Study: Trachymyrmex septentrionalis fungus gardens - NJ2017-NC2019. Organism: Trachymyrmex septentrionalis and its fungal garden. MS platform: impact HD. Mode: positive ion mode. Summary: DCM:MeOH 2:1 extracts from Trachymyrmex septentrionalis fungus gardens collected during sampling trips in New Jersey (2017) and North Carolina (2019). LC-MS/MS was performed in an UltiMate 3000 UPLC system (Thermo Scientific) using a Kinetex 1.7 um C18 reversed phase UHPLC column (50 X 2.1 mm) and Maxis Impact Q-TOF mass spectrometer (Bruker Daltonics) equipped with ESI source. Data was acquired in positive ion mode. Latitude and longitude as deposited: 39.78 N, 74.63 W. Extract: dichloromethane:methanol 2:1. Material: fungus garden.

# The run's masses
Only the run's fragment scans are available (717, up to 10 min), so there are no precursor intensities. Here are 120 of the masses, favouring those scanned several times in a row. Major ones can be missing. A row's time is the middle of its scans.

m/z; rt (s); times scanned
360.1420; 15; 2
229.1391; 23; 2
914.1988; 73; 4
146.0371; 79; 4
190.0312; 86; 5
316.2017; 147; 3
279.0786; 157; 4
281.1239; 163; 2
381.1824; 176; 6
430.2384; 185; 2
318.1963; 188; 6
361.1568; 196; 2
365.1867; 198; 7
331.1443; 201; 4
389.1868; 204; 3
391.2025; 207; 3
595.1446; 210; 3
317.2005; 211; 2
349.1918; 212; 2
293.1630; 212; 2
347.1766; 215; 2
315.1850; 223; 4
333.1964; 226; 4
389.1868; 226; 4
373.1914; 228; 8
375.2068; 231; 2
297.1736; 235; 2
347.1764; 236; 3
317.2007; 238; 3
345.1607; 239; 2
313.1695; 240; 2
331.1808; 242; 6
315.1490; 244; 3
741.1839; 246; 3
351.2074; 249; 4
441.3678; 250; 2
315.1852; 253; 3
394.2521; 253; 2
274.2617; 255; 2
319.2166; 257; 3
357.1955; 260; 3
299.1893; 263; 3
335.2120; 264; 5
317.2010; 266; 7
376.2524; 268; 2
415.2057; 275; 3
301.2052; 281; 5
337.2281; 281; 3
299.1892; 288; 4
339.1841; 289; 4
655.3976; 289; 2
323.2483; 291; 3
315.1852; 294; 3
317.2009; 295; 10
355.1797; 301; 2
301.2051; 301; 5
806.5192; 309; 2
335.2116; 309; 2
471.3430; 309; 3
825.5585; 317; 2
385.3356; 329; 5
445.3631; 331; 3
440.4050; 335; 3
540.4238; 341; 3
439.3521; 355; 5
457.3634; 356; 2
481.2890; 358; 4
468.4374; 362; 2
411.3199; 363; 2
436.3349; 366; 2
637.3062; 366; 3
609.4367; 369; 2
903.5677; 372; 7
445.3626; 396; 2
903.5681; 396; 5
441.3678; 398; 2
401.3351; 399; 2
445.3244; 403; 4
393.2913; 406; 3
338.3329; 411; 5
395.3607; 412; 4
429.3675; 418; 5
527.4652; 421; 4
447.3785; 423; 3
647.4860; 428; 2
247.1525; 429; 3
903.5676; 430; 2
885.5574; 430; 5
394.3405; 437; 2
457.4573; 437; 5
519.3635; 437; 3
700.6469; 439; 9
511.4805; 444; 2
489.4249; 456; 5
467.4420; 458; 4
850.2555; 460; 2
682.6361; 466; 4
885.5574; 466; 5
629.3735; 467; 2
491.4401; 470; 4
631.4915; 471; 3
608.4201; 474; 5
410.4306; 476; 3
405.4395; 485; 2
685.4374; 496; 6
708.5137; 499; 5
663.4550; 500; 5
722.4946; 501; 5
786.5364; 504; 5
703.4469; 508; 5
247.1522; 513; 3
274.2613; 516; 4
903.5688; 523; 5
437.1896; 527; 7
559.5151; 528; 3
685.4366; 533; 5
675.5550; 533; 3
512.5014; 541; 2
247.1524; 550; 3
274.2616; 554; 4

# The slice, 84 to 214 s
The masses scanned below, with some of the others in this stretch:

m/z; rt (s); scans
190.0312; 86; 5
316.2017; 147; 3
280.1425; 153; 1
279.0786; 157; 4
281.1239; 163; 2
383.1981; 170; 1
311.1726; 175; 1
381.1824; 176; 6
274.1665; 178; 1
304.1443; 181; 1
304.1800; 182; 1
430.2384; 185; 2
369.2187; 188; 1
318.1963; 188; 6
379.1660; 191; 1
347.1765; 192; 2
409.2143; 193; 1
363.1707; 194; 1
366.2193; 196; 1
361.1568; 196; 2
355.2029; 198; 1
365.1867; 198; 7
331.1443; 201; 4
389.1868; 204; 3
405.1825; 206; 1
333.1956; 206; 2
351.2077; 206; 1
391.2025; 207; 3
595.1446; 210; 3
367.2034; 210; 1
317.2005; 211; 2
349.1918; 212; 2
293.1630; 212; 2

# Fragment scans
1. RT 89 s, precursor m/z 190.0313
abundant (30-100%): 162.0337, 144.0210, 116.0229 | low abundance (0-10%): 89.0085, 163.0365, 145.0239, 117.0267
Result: Likely calcium adduct ion: CaC6H13NOCl+.

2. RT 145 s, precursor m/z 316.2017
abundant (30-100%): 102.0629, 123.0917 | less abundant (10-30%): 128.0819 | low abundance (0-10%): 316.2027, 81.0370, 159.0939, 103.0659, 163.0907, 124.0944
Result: Small ions: 128.0819 C5H10N3O+, 123.0917 C7H11N2+.

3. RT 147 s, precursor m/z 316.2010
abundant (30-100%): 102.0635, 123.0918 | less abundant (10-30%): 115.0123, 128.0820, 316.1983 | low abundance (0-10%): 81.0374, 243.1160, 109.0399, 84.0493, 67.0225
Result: Small ions: 128.0820 C5H10N3O+, 123.0918 C7H11N2+, 109.0399 C5H5N2O+.

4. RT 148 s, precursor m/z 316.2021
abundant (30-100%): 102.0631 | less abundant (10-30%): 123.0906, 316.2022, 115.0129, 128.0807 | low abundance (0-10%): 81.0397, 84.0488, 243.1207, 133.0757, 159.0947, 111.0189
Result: Small ions: 133.0757 C8H9N2+, 111.0189 C4H3N2O2+.

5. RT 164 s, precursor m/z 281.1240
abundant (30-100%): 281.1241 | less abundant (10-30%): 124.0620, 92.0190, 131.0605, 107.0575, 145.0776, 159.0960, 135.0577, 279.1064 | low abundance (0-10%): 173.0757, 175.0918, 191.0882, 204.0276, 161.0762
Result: Small ions: 131.0605 C8H7N2+.

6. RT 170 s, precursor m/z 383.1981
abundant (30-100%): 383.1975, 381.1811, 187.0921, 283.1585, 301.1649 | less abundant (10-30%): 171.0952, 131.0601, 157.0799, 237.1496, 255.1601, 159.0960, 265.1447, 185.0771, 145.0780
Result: Tentative composition C22H27N2O4+.

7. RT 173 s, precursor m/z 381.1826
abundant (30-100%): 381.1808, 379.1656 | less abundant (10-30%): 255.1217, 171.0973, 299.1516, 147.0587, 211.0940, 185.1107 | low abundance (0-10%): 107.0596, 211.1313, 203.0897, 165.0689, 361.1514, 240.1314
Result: Tentative composition C22H25N2O4+. This scan alone may not settle the call.

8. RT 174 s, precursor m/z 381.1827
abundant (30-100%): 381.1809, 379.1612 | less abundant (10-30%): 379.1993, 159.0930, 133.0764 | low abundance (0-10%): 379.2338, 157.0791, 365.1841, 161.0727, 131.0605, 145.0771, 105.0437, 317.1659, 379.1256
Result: The ion is C22H25N2O4+. This scan alone may not settle the call.

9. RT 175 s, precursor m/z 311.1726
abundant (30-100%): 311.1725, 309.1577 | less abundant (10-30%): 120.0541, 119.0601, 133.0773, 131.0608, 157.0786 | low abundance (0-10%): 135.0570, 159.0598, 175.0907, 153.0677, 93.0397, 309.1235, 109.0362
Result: Small ions: 131.0608 C8H7N2+, 119.0601 C7H7N2+.

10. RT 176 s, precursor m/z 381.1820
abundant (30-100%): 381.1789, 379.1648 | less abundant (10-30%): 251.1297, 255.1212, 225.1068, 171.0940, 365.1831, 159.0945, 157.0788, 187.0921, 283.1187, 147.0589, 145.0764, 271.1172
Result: Tentative composition C22H25N2O4+. This scan alone may not settle the call.

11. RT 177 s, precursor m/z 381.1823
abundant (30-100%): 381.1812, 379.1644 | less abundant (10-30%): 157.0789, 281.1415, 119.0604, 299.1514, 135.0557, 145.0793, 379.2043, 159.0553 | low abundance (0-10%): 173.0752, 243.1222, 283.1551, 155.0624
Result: Tentative composition C22H25N2O4+. This scan alone may not settle the call.

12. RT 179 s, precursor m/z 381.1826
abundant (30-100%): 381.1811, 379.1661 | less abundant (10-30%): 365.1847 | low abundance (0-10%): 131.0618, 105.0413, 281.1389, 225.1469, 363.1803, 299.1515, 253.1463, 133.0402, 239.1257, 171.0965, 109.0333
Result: Tentative composition C22H25N2O4+. This scan alone may not settle the call.

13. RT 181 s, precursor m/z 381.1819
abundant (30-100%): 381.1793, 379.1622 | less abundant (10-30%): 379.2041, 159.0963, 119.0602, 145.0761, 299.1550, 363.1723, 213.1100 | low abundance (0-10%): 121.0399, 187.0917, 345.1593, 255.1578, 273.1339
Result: Tentative composition C22H25N2O4+.

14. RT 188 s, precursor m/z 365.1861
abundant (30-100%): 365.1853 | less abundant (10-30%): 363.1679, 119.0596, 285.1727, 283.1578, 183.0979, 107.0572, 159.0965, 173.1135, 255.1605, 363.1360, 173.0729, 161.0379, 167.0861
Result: The ion is C22H25N2O3+. This scan alone may not settle the call.

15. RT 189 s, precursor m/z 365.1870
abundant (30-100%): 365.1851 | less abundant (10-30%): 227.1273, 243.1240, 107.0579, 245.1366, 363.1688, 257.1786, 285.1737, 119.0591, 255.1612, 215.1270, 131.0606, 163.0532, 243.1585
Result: Tentative composition C22H25N2O3+. This scan alone may not settle the call.

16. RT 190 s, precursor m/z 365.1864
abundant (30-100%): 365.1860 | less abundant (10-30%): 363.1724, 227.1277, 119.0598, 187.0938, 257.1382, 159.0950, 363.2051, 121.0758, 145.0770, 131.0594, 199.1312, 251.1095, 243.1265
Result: Likely formula C22H24N2O3 ([M+H]+, ion C22H25N2O3+).

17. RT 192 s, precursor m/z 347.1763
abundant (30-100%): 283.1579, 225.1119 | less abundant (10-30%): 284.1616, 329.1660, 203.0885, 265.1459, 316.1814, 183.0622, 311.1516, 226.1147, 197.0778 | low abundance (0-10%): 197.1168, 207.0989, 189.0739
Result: Tentative composition C22H23N2O2+. This ion alone may not settle the call.

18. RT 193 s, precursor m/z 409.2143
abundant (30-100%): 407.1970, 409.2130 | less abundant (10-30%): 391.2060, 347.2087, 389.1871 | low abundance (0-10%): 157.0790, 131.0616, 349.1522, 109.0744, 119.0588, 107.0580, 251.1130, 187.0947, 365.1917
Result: Tentative composition C24H29N2O4+. This scan alone may not settle the call.

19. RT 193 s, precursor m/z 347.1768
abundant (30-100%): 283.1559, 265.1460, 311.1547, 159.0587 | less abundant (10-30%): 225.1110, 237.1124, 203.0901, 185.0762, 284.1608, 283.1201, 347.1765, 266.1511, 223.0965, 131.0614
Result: Precursor loses 2 H2O to 311.1547.

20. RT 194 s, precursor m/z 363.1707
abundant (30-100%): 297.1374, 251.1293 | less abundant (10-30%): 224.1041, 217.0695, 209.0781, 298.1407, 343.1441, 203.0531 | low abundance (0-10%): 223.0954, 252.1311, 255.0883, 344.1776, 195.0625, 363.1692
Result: Tentative composition C22H23N2O3+. This ion alone may not settle the call.

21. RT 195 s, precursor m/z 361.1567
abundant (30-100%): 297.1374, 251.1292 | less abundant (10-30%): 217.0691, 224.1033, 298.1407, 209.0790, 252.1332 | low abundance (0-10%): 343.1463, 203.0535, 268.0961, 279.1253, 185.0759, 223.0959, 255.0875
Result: Tentative composition C19H22FN2O4+. This scan alone may not settle the call.

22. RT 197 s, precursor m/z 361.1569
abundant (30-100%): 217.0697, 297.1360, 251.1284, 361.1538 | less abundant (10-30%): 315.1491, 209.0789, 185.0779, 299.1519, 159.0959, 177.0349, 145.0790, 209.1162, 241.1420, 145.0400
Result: Likely formula C19H21FN2O4 ([M+H]+, ion C19H22FN2O4+). This scan alone may not settle the call.
Peak formulas, by exact mass:
177.0349 = C10H6FO2+
209.1162 = C12H17O3+
251.1284 = C14H19O4+
297.1360 = C18H19NO3+•
361.1538 = C19H22FN2O4+ precursor
Structure candidates for C19H21FN2O4 [M+H]+, most likely first:
nadifloxacin, CC1CCc2c(N3CCC(O)CC3)c(F)cc3c(=O)c(C(=O)O)cn1c23 (0.25)
CC1C(=O)Cc2c(N3CCC(O)CC3)c(F)cc3c2N1C=CC3C(=O)O (0.05)
something else (0.70)

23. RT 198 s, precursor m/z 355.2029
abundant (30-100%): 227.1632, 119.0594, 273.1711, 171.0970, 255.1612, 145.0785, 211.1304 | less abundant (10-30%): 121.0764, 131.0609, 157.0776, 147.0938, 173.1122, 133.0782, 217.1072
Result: Small ions: 131.0609 C8H7N2+, 121.0764 C7H9N2+.

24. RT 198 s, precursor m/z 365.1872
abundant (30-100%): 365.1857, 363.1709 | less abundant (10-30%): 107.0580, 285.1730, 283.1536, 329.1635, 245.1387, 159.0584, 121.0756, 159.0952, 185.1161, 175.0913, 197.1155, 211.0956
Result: Tentative composition C22H25N2O3+. This scan alone may not settle the call.

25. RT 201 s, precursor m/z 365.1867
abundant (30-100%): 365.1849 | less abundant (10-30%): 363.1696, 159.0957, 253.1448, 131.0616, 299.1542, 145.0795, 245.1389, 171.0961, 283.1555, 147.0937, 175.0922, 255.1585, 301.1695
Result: Likely formula C22H24N2O3 ([M+H]+, ion C22H25N2O3+).

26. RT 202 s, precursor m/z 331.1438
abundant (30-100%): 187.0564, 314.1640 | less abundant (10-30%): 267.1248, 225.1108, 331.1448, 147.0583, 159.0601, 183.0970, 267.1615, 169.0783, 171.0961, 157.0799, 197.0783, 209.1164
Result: Not annotated.

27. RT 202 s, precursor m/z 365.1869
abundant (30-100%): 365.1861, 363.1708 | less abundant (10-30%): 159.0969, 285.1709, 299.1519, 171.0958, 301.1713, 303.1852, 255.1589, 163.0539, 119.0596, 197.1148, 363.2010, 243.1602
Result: Tentative composition C22H25N2O3+.

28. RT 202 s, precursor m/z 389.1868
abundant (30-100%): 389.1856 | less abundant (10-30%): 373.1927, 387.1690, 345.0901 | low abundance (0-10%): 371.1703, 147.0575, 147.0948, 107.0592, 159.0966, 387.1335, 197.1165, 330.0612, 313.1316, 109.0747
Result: Tentative composition C24H25N2O3+.

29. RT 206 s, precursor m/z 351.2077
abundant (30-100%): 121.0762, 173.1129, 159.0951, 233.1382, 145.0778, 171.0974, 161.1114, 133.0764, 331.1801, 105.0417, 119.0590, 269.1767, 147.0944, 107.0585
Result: Small ions: 133.0764 C8H9N2+, 121.0762 C7H9N2+.

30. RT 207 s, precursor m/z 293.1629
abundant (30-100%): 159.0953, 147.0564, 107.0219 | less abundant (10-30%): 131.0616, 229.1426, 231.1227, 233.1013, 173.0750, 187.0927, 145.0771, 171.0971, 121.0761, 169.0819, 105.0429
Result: Small ions: 121.0761 C7H9N2+.

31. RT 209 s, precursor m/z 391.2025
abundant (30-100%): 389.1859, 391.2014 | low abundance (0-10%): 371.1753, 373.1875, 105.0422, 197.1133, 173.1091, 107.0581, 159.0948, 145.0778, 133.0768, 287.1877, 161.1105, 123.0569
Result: Likely formula C24H26N2O3 ([M+H]+, ion C24H27N2O3+).

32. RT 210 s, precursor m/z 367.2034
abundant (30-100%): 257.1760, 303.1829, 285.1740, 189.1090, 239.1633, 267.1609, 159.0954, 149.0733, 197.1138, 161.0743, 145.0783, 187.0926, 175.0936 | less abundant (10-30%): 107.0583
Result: Tentative composition C22H27N2O3+.

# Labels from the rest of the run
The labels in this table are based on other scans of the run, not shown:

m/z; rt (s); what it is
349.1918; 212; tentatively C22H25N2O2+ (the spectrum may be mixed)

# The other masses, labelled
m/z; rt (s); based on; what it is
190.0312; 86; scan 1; probably a calcium adduct ion
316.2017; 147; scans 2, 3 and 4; unknown
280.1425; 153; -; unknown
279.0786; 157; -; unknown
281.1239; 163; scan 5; unknown
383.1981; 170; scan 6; tentatively C22H27N2O4+
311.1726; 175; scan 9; unknown
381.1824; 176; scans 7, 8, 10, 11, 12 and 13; tentatively C22H25N2O4+
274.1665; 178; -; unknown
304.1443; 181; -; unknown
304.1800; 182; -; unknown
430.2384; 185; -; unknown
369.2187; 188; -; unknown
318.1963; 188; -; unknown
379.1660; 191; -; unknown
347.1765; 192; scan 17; tentatively C22H23N2O2+
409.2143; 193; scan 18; tentatively C24H29N2O4+
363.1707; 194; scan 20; tentatively C22H23N2O3+
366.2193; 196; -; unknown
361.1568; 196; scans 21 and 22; probably C19H21FN2O4 [M+H]+
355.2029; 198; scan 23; unknown
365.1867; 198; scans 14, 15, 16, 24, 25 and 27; probably C22H24N2O3 [M+H]+
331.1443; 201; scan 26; unknown
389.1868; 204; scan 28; tentatively C24H25N2O3+
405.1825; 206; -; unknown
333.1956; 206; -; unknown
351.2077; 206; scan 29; unknown
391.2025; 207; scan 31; probably C24H26N2O3 [M+H]+
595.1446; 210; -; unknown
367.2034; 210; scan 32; tentatively C22H27N2O3+
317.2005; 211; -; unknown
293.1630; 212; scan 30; unknown